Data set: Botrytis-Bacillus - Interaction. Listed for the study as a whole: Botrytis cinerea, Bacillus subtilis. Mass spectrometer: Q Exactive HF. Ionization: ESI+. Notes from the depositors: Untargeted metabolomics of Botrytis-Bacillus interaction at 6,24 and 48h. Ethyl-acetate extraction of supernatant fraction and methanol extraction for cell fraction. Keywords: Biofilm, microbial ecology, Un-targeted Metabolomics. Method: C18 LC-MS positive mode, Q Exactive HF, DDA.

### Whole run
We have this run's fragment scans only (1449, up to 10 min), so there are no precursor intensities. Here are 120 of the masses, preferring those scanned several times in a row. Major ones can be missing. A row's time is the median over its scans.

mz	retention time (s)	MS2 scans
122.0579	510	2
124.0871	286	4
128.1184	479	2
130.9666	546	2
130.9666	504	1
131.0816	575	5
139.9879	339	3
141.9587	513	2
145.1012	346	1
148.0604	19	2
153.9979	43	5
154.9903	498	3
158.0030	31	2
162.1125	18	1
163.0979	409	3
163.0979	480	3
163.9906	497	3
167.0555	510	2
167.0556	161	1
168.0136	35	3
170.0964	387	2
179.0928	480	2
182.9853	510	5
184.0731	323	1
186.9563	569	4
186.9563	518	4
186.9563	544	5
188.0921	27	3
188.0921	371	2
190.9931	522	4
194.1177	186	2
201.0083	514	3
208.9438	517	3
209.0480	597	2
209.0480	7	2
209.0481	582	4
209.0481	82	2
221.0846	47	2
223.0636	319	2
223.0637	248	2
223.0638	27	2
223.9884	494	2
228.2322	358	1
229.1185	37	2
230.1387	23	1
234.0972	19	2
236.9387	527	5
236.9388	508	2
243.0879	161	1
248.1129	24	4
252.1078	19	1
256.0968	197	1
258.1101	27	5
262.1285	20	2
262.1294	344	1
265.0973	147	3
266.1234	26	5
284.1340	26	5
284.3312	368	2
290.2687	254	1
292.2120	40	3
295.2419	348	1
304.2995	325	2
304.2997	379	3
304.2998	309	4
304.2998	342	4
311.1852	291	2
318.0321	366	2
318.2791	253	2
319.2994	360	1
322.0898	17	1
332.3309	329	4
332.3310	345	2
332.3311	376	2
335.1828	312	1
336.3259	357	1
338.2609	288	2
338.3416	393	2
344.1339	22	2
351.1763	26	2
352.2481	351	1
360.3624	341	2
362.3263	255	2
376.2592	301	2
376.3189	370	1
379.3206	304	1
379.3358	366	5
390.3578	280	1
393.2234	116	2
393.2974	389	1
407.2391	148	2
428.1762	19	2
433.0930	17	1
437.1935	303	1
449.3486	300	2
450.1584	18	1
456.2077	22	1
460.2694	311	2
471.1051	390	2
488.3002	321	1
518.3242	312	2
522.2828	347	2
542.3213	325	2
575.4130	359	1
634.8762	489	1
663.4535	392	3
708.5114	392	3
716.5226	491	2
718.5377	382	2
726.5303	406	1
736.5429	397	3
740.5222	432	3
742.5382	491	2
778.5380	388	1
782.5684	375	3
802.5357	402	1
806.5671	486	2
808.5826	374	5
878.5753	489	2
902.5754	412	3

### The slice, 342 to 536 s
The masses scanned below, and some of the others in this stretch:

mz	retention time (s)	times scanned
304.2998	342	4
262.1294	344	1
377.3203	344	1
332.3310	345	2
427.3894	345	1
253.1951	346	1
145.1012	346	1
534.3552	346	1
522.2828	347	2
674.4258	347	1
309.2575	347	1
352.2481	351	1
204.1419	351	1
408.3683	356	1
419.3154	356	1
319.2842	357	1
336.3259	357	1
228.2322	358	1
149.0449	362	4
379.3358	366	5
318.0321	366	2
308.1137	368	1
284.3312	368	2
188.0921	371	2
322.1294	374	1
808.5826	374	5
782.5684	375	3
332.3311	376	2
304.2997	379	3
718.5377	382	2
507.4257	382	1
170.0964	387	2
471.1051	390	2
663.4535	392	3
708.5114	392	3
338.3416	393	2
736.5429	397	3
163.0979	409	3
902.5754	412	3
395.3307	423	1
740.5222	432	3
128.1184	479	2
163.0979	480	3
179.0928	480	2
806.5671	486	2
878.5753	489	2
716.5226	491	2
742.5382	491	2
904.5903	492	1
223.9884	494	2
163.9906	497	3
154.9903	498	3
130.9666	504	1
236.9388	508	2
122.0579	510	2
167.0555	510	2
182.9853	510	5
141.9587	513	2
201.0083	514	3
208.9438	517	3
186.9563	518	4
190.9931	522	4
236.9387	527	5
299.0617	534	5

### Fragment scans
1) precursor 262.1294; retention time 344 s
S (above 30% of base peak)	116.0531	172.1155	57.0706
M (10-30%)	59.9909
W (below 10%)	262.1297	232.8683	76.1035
Ion C12H24NOS2+, likely [M+H]+ of C12H23NOS2; structure open. Confidence 0.85.
Chance of each structure for C12H23NOS2 [M+H]+: CCCCN(CCCC)C(=S)SCC(C)=O (in silico) (0.15); CCCCN(CCCC)C(=S)SCC1CO1 (in silico) (0.03); something else (0.82)
Peak assignments: m/z 262.1297 precursor; m/z 172.1155 C9H18NS+; m/z 116.0531 C5H10NS+; m/z 59.9909 CH2NS+; m/z 57.0706 C4H9+

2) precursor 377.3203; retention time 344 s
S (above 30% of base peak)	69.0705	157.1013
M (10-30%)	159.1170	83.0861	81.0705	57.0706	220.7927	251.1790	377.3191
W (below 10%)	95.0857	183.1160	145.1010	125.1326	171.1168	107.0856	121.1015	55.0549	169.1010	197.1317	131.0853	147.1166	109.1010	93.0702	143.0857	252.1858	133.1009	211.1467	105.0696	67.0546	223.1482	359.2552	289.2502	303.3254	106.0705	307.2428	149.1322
Ion C28H41+, likely [M+H-2H2O]+ of C28H44O2; structure open. Confidence 0.80. Class: Steroids and steroid derivatives.
Chance of each structure for C28H44O2 [M+H-2H2O]+: 5,6-Epoxyergosterol, CC(C)C(C)C=CC(C)C1CCC2C3=CC4OC45CC(O)CCC5(C)C3CCC21C (0.20); CC(C)C(C)C=CC(C)C1CCC2C3=CCC4(O)CC(O)CCC4(C)C3=CCC21C (in silico) (0.04); CC(C)C(C)C=CC(C)C1CCC2C3=CC(O)C4=CC(O)CCC4(C)C3CCC21C (in silico) (0.04); something else (0.72)
Peak assignments: m/z 377.3191 precursor; m/z 223.1482 C17H19+; m/z 171.1168 C13H15+; m/z 169.1010 C13H13+; m/z 159.1170 C12H15+; m/z 157.1013 C12H13+; m/z 147.1166 C11H15+; m/z 145.1010 C11H13+; m/z 143.0857 C11H11+; m/z 133.1009 C10H13+; m/z 131.0853 C10H11+; m/z 125.1326 C9H17+; m/z 121.1015 C9H13+; m/z 109.1010 C8H13+; m/z 107.0856 C8H11+; m/z 105.0696 C8H9+; m/z 95.0857 C7H11+; m/z 93.0702 C7H9+; m/z 83.0861 C6H11+; m/z 81.0705 C6H9+; m/z 69.0705 C5H9+; m/z 67.0546 C5H7+; m/z 57.0706 C4H9+; m/z 55.0549 C4H7+

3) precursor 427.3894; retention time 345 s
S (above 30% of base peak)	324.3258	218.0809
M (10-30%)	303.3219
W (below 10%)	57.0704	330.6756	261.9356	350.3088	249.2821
Ion formula probably C25H51N2O3+.

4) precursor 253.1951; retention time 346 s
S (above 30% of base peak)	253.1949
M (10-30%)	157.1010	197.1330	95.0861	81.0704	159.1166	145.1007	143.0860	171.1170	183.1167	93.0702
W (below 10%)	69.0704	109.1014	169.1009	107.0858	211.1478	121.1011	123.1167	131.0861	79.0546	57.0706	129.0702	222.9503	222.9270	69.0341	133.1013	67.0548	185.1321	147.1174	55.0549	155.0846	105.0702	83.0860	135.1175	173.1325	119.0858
Ion C19H25+, likely [M+H-2H2O]+ of C19H28O2; structure open. Confidence 0.73.
Chance of each structure for C19H28O2 [M+H-2H2O]+: CC12C=CCC1C1C(O)C=C3CC(O)CCC3(C)C1CC2 (in silico) (0.07); CC12CCC(O)CC1=CC=C1C2CCC2(C)C(O)CCC12 (0.06); CC12CCC=CC1=CC(O)C1C2CCC2(C)C(O)CCC12 (in silico) (0.03); something else (0.84)
Peak assignments: m/z 253.1949 precursor; m/z 211.1478 C16H19+; m/z 197.1330 C15H17+; m/z 185.1321 C14H17+; m/z 183.1167 C14H15+; m/z 173.1325 C13H17+; m/z 171.1170 C13H15+; m/z 169.1009 C13H13+; m/z 159.1166 C12H15+; m/z 157.1010 C12H13+; m/z 147.1174 C11H15+; m/z 145.1007 C11H13+; m/z 143.0860 C11H11+; m/z 135.1175 C10H15+; m/z 133.1013 C10H13+; m/z 131.0861 C10H11+; m/z 129.0702 C10H9+; m/z 123.1167 C9H15+; m/z 121.1011 C9H13+; m/z 119.0858 C9H11+; m/z 109.1014 C8H13+; m/z 107.0858 C8H11+; m/z 105.0702 C8H9+; m/z 95.0861 C7H11+; m/z 93.0702 C7H9+; m/z 83.0860 C6H11+; m/z 81.0704 C6H9+; m/z 79.0546 C6H7+; m/z 69.0704 C5H9+; m/z 67.0548 C5H7+; m/z 57.0706 C4H9+; m/z 55.0549 C4H7+

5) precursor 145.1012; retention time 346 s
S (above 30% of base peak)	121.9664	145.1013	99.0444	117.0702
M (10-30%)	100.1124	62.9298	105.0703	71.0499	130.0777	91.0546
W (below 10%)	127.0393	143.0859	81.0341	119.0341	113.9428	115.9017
Ion formula C11H13+; adduct and structure open. This scan alone may not settle the call. Some main peaks are unassigned, so the spectrum may be mixed.

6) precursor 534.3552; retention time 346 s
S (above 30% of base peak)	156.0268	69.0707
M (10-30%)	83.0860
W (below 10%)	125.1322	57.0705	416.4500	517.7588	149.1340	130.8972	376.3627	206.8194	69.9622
Ion formula probably C27H53NO7P+. This scan alone may not settle the call.

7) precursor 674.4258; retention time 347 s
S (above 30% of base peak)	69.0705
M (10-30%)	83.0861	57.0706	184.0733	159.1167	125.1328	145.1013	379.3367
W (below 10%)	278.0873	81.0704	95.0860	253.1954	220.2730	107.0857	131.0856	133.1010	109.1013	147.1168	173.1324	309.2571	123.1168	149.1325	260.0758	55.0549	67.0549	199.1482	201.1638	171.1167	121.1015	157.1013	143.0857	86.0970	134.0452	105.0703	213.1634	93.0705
Small ions: 147.1168 C11H15+, 145.1013 C11H13+, 131.0856 C10H11+, 125.1328 C9H17+, 109.1013 C8H13+, 107.0857 C8H11+, 95.0860 C7H11+, 83.0861 C6H11+, 81.0704 C6H9+, 69.0705 C5H9+. Formula: undetermined. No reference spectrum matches.

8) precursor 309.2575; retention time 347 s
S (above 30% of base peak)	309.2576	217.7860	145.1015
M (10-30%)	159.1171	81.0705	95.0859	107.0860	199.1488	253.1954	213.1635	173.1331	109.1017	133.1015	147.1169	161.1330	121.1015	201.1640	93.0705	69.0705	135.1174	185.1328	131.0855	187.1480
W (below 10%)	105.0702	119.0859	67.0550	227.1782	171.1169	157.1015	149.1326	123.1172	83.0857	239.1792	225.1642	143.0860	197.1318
Ion C23H33+, likely [M+H-2H2O]+ of C23H36O2; structure open. Confidence 0.73.
Peak assignments: m/z 309.2576 precursor; m/z 253.1954 C19H25+; m/z 239.1792 C18H23+; m/z 225.1642 C17H21+; m/z 213.1635 C16H21+; m/z 201.1640 C15H21+; m/z 199.1488 C15H19+; m/z 187.1480 C14H19+; m/z 185.1328 C14H17+; m/z 173.1331 C13H17+; m/z 171.1169 C13H15+; m/z 161.1330 C12H17+; m/z 159.1171 C12H15+; m/z 157.1015 C12H13+; m/z 149.1326 C11H17+; m/z 147.1169 C11H15+; m/z 145.1015 C11H13+; m/z 143.0860 C11H11+; m/z 135.1174 C10H15+; m/z 133.1015 C10H13+; m/z 131.0855 C10H11+; m/z 123.1172 C9H15+; m/z 121.1015 C9H13+; m/z 119.0859 C9H11+; m/z 109.1017 C8H13+; m/z 107.0860 C8H11+; m/z 105.0702 C8H9+; m/z 95.0859 C7H11+; m/z 93.0705 C7H9+; m/z 83.0857 C6H11+; m/z 81.0705 C6H9+; m/z 69.0705 C5H9+; m/z 67.0550 C5H7+

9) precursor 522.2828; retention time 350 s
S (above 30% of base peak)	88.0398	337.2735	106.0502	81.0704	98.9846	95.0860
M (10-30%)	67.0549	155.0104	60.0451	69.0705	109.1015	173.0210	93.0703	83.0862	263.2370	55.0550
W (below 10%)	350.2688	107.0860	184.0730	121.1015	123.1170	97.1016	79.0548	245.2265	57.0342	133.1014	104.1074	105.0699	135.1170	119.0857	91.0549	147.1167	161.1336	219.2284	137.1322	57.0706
Tentatively the lipid LPS 18:2 (C24H44NO9P, [M+H]+). Confidence 0.66.
Peak assignments: m/z 263.2370 C18H31O+; m/z 245.2265 C18H29+; m/z 184.0730 C5H15NO4P+; m/z 173.0210 C3H10O6P+; m/z 161.1336 C12H17+; m/z 155.0104 C3H8O5P+; m/z 147.1167 C11H15+; m/z 137.1322 C10H17+; m/z 135.1170 C10H15+; m/z 133.1014 C10H13+; m/z 123.1170 C9H15+; m/z 121.1015 C9H13+; m/z 119.0857 C9H11+; m/z 109.1015 C8H13+; m/z 107.0860 C8H11+; m/z 106.0502 C3H8NO3+; m/z 105.0699 C8H9+; m/z 104.1074 C5H14NO+; m/z 98.9846 H4O4P+; m/z 97.1016 C7H13+; m/z 95.0860 C7H11+; m/z 93.0703 C7H9+; m/z 91.0549 C7H7+; m/z 88.0398 C3H6NO2+; m/z 83.0862 C6H11+; m/z 81.0704 C6H9+; m/z 79.0548 C6H7+; m/z 69.0705 C5H9+; m/z 67.0549 C5H7+; m/z 60.0451 C2H6NO+; m/z 57.0342 C3H5O+; m/z 55.0550 C4H7+

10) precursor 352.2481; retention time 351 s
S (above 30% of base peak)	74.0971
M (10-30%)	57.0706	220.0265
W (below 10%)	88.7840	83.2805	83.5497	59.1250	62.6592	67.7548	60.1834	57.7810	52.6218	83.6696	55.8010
Ion formula probably C20H34NO4+. Confidence 0.90.
Peak assignments: m/z 74.0971 C4H12N+; m/z 57.0706 C4H9+

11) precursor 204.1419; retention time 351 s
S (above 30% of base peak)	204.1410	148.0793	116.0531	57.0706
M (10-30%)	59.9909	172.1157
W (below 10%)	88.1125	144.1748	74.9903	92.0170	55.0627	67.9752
[M+H]+ of C10H21NOS; best candidate, uncertain: O-methyl N,N-dibutylcarbamothioate, CCCCN(CCCC)C(=S)OC. Confidence 0.69. Class: Organonitrogen compounds.
Chance of each structure for C10H21NOS [M+H]+: O-methyl N,N-dibutylcarbamothioate, CCCCN(CCCC)C(=S)OC (0.69); something else (0.31)
Peak assignments: m/z 204.1410 precursor; m/z 172.1157 C9H18NS+; m/z 148.0793 C6H14NOS+; m/z 144.1748 C9H22N+; m/z 116.0531 C5H10NS+; m/z 92.0170 C2H6NOS+; m/z 88.1125 C5H14N+; m/z 74.9903 C2H3OS+; m/z 59.9909 CH2NS+; m/z 57.0706 C4H9+

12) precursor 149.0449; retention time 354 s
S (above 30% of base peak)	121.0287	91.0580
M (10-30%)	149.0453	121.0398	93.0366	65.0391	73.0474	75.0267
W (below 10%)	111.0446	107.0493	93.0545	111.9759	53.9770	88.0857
Small ions: 111.0446 C6H7O2+, 93.0545 C3H9O3+. Formula: undetermined. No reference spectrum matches.

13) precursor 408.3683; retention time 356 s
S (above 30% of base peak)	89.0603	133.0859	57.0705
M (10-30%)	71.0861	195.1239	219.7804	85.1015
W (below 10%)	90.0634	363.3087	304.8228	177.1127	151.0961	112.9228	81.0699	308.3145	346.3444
Tentatively 2-[2-[2-(2-tetradecoxyethoxy)ethoxy]ethoxy]ethanol, CCCCCCCCCCCCCCOCCOCCOCCOCCO or a related isomer (C22H46O5, [M+NH4]+). Confidence 0.67. Class: Organooxygen compounds.
Peak assignments: m/z 195.1239 C8H19O5+; m/z 151.0961 C6H15O4+; m/z 85.1015 C6H13+; m/z 81.0699 C6H9+; m/z 71.0861 C5H11+; m/z 57.0705 C4H9+

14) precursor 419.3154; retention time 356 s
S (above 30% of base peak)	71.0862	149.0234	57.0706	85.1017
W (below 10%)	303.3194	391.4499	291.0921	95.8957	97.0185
Ion C26H43O4+, likely [M+H]+ of C26H42O4; structure open. Confidence 0.97. Class: Benzene and substituted derivatives.
Peak assignments: m/z 149.0234 C8H5O3+; m/z 85.1017 C6H13+; m/z 71.0862 C5H11+; m/z 57.0706 C4H9+

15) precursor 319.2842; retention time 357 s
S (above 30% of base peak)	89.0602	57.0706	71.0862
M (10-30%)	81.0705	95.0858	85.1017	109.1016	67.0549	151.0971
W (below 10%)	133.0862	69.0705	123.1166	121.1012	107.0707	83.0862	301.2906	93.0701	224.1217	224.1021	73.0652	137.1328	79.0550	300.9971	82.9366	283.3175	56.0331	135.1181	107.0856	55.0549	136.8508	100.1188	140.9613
Likely Triethylene Glycol Monododecyl Ether, CCCCCCCCCCCCOCCOCCOCCO or a close isomer (C18H38O4, [M+H]+). Confidence 0.79. Class: Organooxygen compounds.
Peak assignments: m/z 151.0971 C6H15O4+; m/z 123.1166 C9H15+; m/z 121.1012 C9H13+; m/z 109.1016 C8H13+; m/z 107.0707 C4H11O3+; m/z 95.0858 C7H11+; m/z 85.1017 C6H13+; m/z 83.0862 C6H11+; m/z 81.0705 C6H9+; m/z 71.0862 C5H11+; m/z 69.0705 C5H9+; m/z 67.0549 C5H7+; m/z 57.0706 C4H9+

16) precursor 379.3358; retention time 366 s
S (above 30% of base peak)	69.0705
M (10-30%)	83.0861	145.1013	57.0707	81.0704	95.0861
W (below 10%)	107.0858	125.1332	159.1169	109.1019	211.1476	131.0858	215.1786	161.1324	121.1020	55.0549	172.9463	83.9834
Ion formula C28H43+; adduct and structure open. Confidence 0.99. Class: Steroids and steroid derivatives.
Peak assignments: m/z 161.1324 C12H17+; m/z 159.1169 C12H15+; m/z 145.1013 C11H13+; m/z 131.0858 C10H11+; m/z 125.1332 C9H17+; m/z 121.1020 C9H13+; m/z 109.1019 C8H13+; m/z 107.0858 C8H11+; m/z 95.0861 C7H11+; m/z 83.0861 C6H11+; m/z 81.0704 C6H9+; m/z 69.0705 C5H9+; m/z 57.0707 C4H9+; m/z 55.0549 C4H7+

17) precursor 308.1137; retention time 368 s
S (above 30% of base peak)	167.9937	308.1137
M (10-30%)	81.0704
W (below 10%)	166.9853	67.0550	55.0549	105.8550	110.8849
Small ions: 81.0704 C6H9+. Formula candidates: C15H18NO6+ 0.37; C16H22NOS2+ 0.35. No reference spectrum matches.

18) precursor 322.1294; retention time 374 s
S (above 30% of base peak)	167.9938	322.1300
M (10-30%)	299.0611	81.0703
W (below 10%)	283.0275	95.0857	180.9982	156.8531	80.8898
Formula candidates: C17H24NOS2+ 0.69. The first would be C17H23NOS2 as [M+H]+. Under C17H24NOS2+: fragments: 167.9938 C7H6NS2+, 95.0857 C7H11+, 81.0703 C6H9+. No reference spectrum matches.

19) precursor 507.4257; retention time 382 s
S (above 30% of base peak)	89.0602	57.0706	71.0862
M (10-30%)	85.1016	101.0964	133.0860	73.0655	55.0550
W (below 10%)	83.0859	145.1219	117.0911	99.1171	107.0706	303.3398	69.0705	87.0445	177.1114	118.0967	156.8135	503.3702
Tentatively CCCCCCCCCCCCOCCOCCOCCOCCOCCOCCOCCCC or a related isomer (C28H58O7, [M+H]+). Confidence 0.56. Class: Organooxygen compounds.
Peak assignments: m/z 145.1219 C8H17O2+; m/z 117.0911 C6H13O2+; m/z 101.0964 C6H13O+; m/z 85.1016 C6H13+; m/z 83.0859 C6H11+; m/z 73.0655 C4H9O+; m/z 71.0862 C5H11+; m/z 57.0706 C4H9+; m/z 55.0550 C4H7+

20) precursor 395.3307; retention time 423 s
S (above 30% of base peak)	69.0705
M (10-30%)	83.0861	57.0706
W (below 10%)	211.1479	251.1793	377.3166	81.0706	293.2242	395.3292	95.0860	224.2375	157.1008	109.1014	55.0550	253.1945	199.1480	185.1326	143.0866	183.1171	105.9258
Ion C28H43O+, likely [M+H]+ of C28H42O; structure open. Confidence 0.75. Class: Steroids and steroid derivatives.
Chance of each structure: CC(C)C(C)C=CC(C)C1CC=C2C3=C(CCC21C)C1(C)CCC(O)CC1=CC3 as [M+H]+ (0.17); Cerevisterol, CC(C)C(C)C=CC(C)C1CCC2C3=CC(O)C4(O)CC(O)CCC4(C)C3CCC21C as [M+H-2H2O]+ (0.14); something else (0.69)
Peak assignments: m/z 395.3292 precursor; m/z 251.1793 C19H23+; m/z 211.1479 C16H19+; m/z 199.1480 C15H19+; m/z 185.1326 C14H17+; m/z 157.1008 C12H13+; m/z 109.1014 C8H13+; m/z 95.0860 C7H11+; m/z 83.0861 C6H11+; m/z 81.0706 C6H9+; m/z 69.0705 C5H9+; m/z 57.0706 C4H9+; m/z 55.0550 C4H7+

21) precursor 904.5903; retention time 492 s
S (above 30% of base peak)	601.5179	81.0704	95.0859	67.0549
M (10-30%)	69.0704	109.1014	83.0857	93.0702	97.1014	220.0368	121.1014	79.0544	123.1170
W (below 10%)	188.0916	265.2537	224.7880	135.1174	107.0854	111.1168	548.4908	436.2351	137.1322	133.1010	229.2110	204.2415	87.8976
Ion C47H87NO13P+, likely [M+H]+ of C47H86NO13P; structure open. Confidence 0.96. Class: Glycerophospholipids.
Chance of each structure for C47H86NO13P [M+H]+: CCCCCC=CCC=CCCCCCCCC(=O)OC(COC(=O)CCCCCCCC=CCCCCCCCC)COP(=O)(O)OCCNCC1(O)OCC(O)C(O)C1O (in silico) (0.21); CCCCCC=CCC=CCC=CCCCCCCC(=O)OC(COC(=O)CCCCCCCCCCCCCCC)COP(=O)(O)OCCNCC1(O)OCC(O)C(O)C1O (0.06); something else (0.73)
Peak assignments: m/z 548.4908 C31H66NO6+; m/z 436.2351 C23H34NO7+; m/z 265.2537 C18H33O+; m/z 220.0368 C7H11NO5P+; m/z 188.0916 C8H14NO4+; m/z 137.1322 C10H17+; m/z 135.1174 C10H15+; m/z 133.1010 C10H13+; m/z 123.1170 C9H15+; m/z 121.1014 C9H13+; m/z 111.1168 C8H15+; m/z 109.1014 C8H13+; m/z 107.0854 C8H11+; m/z 97.1014 C7H13+; m/z 95.0859 C7H11+; m/z 93.0702 C7H9+; m/z 83.0857 C6H11+; m/z 81.0704 C6H9+; m/z 79.0544 C6H7+; m/z 69.0704 C5H9+; m/z 67.0549 C5H7+

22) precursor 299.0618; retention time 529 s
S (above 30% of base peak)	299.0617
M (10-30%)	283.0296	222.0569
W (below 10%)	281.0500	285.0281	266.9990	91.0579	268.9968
Reads as metal adduct ion. Confidence 0.52.

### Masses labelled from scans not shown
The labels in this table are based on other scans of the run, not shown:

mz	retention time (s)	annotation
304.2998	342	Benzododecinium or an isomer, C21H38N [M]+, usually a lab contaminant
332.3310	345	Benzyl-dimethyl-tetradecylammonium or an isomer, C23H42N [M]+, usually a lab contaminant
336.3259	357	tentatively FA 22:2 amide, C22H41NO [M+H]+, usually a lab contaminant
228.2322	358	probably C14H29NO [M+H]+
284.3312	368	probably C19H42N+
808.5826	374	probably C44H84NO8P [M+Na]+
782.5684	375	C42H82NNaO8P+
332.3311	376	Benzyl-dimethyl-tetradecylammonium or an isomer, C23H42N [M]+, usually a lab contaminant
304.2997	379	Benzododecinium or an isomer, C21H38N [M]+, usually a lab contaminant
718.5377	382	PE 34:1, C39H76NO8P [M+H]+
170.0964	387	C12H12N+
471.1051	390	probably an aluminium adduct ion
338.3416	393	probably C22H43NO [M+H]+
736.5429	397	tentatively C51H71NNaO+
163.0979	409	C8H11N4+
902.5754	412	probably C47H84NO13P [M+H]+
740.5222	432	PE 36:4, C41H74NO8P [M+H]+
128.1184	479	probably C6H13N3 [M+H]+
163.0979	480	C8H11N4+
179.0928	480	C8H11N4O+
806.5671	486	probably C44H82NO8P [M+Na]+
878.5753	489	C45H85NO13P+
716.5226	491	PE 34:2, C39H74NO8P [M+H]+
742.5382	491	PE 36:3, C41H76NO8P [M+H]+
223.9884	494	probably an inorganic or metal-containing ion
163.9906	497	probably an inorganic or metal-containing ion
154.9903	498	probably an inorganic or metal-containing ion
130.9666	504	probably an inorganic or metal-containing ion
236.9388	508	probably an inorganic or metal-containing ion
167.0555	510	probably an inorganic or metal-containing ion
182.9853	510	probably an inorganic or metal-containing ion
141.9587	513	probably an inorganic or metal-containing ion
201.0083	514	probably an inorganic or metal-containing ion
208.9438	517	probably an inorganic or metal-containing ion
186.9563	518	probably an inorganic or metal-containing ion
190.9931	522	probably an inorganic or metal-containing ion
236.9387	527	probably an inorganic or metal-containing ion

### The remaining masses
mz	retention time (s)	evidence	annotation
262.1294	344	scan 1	probably C12H23NOS2 [M+H]+
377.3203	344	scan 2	probably C28H44O2 [M+H-2H2O]+
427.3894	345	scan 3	tentatively C25H51N2O3+
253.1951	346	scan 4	probably C19H28O2 [M+H-2H2O]+
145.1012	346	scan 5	probably C11H13+ (the spectrum may be mixed)
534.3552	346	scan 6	tentatively C27H53NO7P+
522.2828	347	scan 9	tentatively LPS 18:2, C24H44NO9P [M+H]+
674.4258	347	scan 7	unassigned
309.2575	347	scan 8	probably C23H36O2 [M+H-2H2O]+
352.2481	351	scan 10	tentatively C20H34NO4+
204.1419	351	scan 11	tentatively O-methyl N,N-dibutylcarbamothioate, C10H21NOS [M+H]+, usually a lab contaminant
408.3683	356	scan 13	tentatively 2-[2-[2-(2-tetradecoxyethoxy)ethoxy]ethoxy]ethanol or an isomer, C22H46O5 [M+NH4]+, usually a lab contaminant
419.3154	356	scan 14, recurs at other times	probably C26H42O4 [M+H]+ (perhaps background, or a peak's tail)
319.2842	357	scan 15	likely Triethylene Glycol Monododecyl Ether or an isomer, C18H38O4 [M+H]+, usually a lab contaminant
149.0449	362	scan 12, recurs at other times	unassigned (perhaps background, or a peak's tail)
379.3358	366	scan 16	C28H43+
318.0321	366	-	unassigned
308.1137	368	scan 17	unassigned
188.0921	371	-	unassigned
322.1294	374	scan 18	unassigned
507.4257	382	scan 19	tentatively CCCCCCCCCCCCOCCOCCOCCOCCOCCOCCOCCCC or an isomer, C28H58O7 [M+H]+, usually a lab contaminant
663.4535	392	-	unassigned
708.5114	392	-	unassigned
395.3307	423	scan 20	probably C28H42O [M+H]+
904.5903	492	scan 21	probably C47H86NO13P [M+H]+
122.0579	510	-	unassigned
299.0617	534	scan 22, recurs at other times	probably a metal adduct ion (perhaps background, or a peak's tail)